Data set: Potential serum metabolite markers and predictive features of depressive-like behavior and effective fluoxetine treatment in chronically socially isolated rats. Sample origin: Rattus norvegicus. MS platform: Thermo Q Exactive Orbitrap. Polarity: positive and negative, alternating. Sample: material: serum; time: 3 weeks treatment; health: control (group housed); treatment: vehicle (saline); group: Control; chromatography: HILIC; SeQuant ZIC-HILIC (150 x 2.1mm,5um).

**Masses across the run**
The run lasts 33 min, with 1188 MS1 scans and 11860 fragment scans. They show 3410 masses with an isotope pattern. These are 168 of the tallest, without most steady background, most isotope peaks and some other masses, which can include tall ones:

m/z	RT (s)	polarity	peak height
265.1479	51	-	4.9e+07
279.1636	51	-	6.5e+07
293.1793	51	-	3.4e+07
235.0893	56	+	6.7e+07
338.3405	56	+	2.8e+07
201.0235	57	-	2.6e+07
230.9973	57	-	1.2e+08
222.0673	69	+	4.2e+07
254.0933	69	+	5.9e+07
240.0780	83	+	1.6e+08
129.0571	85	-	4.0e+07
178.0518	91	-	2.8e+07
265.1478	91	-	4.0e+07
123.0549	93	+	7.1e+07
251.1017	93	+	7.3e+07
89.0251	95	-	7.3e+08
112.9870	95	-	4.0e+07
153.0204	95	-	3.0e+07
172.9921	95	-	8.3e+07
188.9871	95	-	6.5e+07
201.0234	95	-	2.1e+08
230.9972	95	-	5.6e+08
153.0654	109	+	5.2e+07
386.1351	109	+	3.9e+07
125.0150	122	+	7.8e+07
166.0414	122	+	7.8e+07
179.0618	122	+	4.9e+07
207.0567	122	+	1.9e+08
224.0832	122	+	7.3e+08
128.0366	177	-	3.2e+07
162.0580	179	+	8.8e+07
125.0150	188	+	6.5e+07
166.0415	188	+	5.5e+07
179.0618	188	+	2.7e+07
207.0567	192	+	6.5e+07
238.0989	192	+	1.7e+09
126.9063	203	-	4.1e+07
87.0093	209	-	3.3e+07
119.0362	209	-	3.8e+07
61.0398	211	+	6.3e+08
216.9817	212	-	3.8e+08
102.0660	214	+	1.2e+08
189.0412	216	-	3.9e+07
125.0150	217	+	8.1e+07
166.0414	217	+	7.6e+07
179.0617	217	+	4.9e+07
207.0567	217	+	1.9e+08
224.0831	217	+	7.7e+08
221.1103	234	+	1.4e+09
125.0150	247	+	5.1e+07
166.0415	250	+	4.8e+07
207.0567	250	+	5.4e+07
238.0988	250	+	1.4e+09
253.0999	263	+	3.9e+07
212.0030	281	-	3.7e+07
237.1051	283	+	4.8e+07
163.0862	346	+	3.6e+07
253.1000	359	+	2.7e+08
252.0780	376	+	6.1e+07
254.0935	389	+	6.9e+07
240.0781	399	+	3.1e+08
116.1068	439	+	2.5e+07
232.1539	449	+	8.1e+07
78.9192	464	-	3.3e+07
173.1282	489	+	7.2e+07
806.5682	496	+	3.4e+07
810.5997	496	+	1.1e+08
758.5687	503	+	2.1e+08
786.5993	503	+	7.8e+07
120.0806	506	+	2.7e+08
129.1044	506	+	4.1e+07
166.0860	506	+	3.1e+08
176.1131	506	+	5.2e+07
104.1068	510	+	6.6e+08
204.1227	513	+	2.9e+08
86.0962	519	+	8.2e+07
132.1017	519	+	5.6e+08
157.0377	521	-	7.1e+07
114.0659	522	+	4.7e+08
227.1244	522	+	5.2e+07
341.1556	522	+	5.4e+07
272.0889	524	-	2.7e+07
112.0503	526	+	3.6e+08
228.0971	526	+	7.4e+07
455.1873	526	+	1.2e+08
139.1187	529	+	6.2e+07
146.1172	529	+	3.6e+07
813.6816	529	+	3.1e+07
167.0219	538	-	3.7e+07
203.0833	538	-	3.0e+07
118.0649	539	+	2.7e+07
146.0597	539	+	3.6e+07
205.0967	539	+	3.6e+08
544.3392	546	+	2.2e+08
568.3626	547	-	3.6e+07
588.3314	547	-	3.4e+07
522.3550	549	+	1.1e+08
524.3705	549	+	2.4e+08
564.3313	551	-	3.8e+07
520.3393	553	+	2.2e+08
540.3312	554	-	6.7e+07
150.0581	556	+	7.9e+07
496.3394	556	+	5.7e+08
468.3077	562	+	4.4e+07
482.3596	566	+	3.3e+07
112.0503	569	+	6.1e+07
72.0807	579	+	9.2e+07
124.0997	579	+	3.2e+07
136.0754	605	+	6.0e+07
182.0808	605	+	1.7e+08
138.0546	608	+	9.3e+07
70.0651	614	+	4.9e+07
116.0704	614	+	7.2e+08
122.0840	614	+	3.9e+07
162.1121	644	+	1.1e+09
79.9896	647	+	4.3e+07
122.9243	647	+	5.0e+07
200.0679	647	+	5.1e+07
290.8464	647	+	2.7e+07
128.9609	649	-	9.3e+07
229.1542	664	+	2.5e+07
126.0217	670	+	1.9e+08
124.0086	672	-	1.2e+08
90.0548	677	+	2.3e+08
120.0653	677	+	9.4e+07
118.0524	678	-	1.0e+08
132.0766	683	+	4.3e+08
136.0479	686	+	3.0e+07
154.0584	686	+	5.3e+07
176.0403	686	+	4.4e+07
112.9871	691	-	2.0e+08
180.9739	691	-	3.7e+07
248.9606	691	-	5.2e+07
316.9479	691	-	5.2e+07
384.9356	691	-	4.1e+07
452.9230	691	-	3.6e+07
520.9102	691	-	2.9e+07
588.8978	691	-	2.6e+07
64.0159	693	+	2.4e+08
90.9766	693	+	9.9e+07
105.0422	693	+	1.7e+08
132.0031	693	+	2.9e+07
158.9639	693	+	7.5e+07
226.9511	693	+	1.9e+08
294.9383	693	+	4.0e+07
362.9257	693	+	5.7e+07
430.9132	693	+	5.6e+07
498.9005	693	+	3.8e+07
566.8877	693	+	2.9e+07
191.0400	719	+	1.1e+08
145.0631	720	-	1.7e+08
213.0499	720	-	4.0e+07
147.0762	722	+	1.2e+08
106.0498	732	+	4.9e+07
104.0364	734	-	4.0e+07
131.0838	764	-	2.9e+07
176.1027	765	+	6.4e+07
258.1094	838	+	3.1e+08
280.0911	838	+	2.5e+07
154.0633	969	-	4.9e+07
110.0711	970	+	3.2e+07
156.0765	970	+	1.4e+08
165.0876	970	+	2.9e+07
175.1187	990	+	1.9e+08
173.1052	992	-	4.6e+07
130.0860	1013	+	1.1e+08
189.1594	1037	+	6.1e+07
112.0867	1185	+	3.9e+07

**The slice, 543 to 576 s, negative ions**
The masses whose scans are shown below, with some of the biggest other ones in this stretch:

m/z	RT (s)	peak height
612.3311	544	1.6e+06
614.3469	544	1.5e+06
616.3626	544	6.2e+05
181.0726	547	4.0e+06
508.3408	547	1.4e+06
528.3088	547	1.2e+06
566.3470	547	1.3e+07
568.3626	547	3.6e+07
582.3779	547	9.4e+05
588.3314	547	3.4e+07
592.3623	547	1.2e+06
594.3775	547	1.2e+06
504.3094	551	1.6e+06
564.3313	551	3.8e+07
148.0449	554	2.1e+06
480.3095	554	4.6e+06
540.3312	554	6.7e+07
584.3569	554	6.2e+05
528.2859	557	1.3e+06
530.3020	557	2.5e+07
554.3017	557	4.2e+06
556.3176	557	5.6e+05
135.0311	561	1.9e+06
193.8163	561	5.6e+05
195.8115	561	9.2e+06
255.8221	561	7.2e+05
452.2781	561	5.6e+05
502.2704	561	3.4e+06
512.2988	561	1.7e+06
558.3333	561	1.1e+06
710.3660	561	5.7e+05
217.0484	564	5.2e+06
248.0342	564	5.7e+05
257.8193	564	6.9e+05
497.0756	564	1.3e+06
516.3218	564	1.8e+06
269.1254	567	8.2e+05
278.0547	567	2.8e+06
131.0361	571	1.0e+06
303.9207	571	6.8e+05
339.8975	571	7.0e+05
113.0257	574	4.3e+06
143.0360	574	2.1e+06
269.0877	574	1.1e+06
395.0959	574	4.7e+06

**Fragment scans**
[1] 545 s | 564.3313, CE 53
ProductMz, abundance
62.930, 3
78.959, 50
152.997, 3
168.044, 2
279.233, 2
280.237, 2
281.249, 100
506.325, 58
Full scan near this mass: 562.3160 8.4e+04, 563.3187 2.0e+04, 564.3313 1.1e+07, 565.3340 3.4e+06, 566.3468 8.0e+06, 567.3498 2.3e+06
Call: Ion formula probably C27H51NO9P-. (p = 0.66).
Peak formulas, by exact mass: 78.959 O3P-; 281.249 C18H33O2-
Ranked candidates for C27H52NO9P [M-H]-: CCCCCCCCC=CCCCCCCCC(=O)OCC(COP(=O)([O-])OCC[N+](C)(C)C)OC(=O)O (in silico) 0.17; not listed 0.83

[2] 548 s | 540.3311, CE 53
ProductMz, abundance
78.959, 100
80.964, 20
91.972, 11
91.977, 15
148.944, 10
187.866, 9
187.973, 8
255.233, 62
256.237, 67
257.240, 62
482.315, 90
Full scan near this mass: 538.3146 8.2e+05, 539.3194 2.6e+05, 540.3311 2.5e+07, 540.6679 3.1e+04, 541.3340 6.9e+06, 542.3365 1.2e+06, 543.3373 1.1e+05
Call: The ion is C25H51NO9P-. A better scan would help confirm this.

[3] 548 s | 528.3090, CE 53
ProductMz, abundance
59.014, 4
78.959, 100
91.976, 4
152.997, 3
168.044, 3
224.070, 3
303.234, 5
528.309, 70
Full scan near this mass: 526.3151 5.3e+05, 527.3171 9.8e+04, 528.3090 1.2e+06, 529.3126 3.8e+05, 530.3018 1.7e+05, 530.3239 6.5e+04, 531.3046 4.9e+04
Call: Likely formula C27H48NO7P ([M-H]-, ion C27H47NO7P-). (p = 0.72).
Peak formulas, by exact mass: 78.959 O3P-; 303.234 C20H31O2-; 528.309 C27H47NO7P- (precursor)

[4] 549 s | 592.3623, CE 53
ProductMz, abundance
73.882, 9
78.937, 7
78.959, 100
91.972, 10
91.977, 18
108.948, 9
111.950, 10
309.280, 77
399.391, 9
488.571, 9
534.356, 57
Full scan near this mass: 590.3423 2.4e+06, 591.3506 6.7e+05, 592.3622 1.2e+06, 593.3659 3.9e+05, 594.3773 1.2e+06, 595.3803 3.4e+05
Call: Ion formula probably C29H55NO9P-. A better scan would help confirm this.

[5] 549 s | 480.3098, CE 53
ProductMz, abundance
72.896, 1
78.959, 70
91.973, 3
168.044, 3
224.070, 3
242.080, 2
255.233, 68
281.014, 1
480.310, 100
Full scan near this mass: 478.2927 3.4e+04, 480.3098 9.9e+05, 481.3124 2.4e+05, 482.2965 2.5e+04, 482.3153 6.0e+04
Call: Likely formula C23H48NO7P ([M-H]-, ion C23H47NO7P-). (p = 0.95).
Peak formulas, by exact mass: 78.959 O3P-; 168.044 C4H11NO4P-; 255.233 C16H31O2-; 480.310 C23H47NO7P- (precursor)

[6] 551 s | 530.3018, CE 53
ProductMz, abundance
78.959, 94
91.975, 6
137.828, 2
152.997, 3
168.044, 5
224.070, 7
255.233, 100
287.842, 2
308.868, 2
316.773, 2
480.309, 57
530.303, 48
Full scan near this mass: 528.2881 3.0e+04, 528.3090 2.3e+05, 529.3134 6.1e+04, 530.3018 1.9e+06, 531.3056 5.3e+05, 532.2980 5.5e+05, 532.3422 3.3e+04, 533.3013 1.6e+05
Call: Probably LPC 16:0, C24H50NO7P, as [M+Cl]-. (p = 0.83).
Peak formulas, by exact mass: 255.233 C16H31O2-; 530.303 C24H50ClNO7P- (precursor)

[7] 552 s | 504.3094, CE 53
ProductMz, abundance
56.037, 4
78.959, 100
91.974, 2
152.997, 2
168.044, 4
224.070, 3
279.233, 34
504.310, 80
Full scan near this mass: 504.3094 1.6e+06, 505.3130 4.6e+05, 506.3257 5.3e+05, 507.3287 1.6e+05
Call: Ion formula probably C25H47NO7P-. (p = 0.66).
Peak formulas, by exact mass: 78.959 O3P-; 504.310 C25H47NO7P- (precursor)
Ranked candidates for C25H48NO7P [M-H]-: CCCCCC=CCC=CCCCCCCCC(=O)OCC(O)COP(=O)(O)OCCN(C)C (in silico) 0.15; not listed 0.85

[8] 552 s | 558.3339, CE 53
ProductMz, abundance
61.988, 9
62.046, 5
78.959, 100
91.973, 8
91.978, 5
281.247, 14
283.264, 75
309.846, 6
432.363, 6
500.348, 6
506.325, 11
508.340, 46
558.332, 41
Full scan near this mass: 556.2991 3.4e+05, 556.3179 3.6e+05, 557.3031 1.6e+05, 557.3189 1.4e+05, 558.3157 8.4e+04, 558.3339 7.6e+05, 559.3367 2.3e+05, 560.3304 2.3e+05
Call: A weak lead: LPC 18:0, C26H54NO7P, [M+Cl]-.

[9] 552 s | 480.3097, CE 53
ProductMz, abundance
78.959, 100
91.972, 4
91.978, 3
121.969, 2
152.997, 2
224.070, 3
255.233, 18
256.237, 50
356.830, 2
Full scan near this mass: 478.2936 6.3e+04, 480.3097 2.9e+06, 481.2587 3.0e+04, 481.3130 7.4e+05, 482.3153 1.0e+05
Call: Comes out with scan 6, whose fragments include this mass, so it may be a piece broken off in the ion source. Without that clue: Ion formula probably C23H47NO7P-. (p = 0.50).
Peak formulas, by exact mass: 78.959 O3P-; 255.233 C16H31O2-

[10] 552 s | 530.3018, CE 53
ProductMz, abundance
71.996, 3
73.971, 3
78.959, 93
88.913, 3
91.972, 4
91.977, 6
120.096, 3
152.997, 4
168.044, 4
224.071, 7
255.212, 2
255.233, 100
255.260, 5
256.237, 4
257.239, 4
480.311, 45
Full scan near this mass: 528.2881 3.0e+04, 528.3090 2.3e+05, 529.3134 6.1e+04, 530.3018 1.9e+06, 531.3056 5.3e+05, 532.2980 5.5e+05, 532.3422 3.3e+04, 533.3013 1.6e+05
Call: Probably LPC 16:0, C24H50NO7P, as [M+Cl]-. (p = 0.82).
Peak formulas, by exact mass: 255.233 C16H31O2-

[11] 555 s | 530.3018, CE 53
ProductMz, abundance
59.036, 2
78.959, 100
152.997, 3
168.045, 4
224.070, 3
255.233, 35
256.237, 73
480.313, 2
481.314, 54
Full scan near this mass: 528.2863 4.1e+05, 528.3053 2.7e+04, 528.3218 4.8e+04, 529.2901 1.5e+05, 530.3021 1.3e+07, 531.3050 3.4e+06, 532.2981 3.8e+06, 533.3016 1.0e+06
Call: A weak lead: LPC 16:0, C24H50NO7P, [M+Cl]-. (p = 0.68).
Peak formulas, by exact mass: 255.233 C16H31O2-

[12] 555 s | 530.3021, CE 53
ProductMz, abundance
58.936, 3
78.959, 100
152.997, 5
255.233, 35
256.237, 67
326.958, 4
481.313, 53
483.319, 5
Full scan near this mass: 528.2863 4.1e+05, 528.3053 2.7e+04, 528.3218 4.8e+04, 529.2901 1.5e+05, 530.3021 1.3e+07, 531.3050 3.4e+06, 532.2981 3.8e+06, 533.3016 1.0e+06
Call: A weak lead: LPC 16:0, C24H50NO7P, [M+Cl]-. (p = 0.68).
Peak formulas, by exact mass: 255.233 C16H31O2-

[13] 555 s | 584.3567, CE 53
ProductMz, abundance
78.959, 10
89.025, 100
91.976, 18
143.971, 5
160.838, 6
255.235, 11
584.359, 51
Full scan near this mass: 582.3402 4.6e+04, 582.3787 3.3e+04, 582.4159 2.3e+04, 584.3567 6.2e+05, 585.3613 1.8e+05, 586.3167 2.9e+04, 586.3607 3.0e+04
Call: Ion formula probably C27H55NO10P-. Another ion of the same compound would help confirm this. (p = 0.55).
Peak formulas, by exact mass: 78.959 O3P-; 89.025 C3H5O3-; 584.359 C27H55NO10P- (precursor)

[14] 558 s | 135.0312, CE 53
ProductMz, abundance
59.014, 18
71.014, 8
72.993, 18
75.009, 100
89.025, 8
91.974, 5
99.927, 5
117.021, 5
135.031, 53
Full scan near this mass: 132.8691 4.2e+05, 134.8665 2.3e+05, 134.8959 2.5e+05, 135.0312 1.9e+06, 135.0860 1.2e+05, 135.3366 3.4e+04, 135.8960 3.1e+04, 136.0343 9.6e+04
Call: No annotation.

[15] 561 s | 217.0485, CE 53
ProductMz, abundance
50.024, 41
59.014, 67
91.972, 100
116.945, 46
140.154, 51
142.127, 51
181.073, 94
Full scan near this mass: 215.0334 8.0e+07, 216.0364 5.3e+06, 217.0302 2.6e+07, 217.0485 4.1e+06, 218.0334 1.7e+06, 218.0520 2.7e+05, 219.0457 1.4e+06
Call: Ion formula probably C6H14ClO6-. A better scan would help confirm this. The spectrum may be mixed.

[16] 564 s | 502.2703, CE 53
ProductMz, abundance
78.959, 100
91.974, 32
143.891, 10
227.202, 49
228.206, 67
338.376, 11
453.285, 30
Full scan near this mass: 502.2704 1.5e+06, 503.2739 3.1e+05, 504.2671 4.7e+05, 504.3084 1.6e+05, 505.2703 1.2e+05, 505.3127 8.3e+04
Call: Ion formula probably C22H46ClNO7P-. A better scan would help confirm this.

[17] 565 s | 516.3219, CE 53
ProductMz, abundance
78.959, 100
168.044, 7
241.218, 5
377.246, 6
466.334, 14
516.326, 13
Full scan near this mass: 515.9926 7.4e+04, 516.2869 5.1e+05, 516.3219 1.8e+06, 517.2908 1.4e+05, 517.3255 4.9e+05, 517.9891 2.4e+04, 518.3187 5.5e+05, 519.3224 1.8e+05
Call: Candidate ion formulas, none certain: C24H52ClNO6P- 0.41.

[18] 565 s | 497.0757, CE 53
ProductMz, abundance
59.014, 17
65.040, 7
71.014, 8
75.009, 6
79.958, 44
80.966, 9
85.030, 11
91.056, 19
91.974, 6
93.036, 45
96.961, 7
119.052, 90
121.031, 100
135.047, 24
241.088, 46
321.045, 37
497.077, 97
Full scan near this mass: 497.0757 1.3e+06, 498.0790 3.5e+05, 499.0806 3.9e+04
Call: Precursor loses C6H8O6 to 321.045. Candidate ion formulas, none certain: C28H15F2N2O3S- 0.37.

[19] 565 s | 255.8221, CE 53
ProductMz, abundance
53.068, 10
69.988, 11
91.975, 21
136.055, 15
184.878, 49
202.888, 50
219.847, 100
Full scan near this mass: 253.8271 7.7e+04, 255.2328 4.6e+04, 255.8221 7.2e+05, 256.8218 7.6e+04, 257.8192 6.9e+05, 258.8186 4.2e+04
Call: Reads as inorganic or metal-containing ion. (p = 0.80)

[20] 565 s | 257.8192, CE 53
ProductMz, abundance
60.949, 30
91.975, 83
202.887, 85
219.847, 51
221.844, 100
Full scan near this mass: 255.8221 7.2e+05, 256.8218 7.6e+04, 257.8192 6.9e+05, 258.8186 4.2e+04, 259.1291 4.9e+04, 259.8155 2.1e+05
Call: Reads as inorganic or metal-containing ion. (p = 0.65)

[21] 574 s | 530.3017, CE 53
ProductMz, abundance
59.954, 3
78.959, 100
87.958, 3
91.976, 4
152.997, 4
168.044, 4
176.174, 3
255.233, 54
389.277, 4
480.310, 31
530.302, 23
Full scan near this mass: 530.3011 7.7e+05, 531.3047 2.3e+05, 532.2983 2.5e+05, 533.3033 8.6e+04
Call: Probably LPC 16:0, C24H50NO7P, as [M+Cl]-. (p = 0.81).
Peak formulas, by exact mass: 255.233 C16H31O2-; 530.302 C24H50ClNO7P- (precursor)

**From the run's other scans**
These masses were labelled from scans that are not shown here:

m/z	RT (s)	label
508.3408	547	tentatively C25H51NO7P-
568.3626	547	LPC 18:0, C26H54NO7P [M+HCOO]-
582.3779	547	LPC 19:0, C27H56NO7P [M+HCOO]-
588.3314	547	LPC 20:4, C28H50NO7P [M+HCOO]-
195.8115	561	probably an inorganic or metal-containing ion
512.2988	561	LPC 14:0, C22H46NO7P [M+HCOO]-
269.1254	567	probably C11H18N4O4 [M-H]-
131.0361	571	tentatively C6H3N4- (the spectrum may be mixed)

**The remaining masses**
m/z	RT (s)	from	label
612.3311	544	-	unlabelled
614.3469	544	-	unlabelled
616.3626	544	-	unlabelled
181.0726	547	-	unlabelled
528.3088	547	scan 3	probably C27H48NO7P [M-H]-
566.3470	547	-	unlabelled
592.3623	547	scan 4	tentatively C29H55NO9P-
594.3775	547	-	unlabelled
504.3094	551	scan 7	tentatively C25H47NO7P-
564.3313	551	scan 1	tentatively C27H51NO9P-
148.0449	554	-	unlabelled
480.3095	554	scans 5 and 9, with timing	C23H47NO7P-, probably an in-source fragment of the molecule that gives 530.3020 (likely LPC 16:0)
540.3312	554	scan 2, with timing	probably [M+HCOO]- of the molecule that gives 530.3020 (likely LPC 16:0)
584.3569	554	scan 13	tentatively C27H55NO10P-
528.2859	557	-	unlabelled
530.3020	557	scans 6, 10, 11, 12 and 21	likely LPC 16:0, C24H50NO7P [M+Cl]-
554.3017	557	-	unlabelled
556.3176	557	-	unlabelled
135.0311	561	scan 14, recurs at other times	unlabelled (perhaps background, or a peak's tail)
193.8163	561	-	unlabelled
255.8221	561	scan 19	probably an inorganic or metal-containing ion
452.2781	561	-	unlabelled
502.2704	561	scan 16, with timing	probably [M+Cl]- of the molecule that gives 512.2988 (LPC 14:0)
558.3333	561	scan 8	tentatively LPC 18:0, C26H54NO7P [M+Cl]-
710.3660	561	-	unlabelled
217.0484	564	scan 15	tentatively C6H14ClO6- (the spectrum may be mixed)
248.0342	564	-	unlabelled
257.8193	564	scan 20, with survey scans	probably an isotope peak of 255.8221
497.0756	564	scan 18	unlabelled
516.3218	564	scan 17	unlabelled
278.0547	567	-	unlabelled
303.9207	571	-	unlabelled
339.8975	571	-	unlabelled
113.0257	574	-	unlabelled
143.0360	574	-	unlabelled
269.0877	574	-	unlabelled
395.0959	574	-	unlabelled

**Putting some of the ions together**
- At 557 s, 3 masses probably come from one molecule, likely LPC 16:0 (C24H50NO7P): 530.3020 [M+Cl]-, 540.3312 [M+HCOO]- and 480.3095 fragment.
- At 561 s, 2 masses probably come from one molecule, LPC 14:0 (C22H46NO7P): 512.2988 [M+HCOO]- and 502.2704 [M+Cl]-.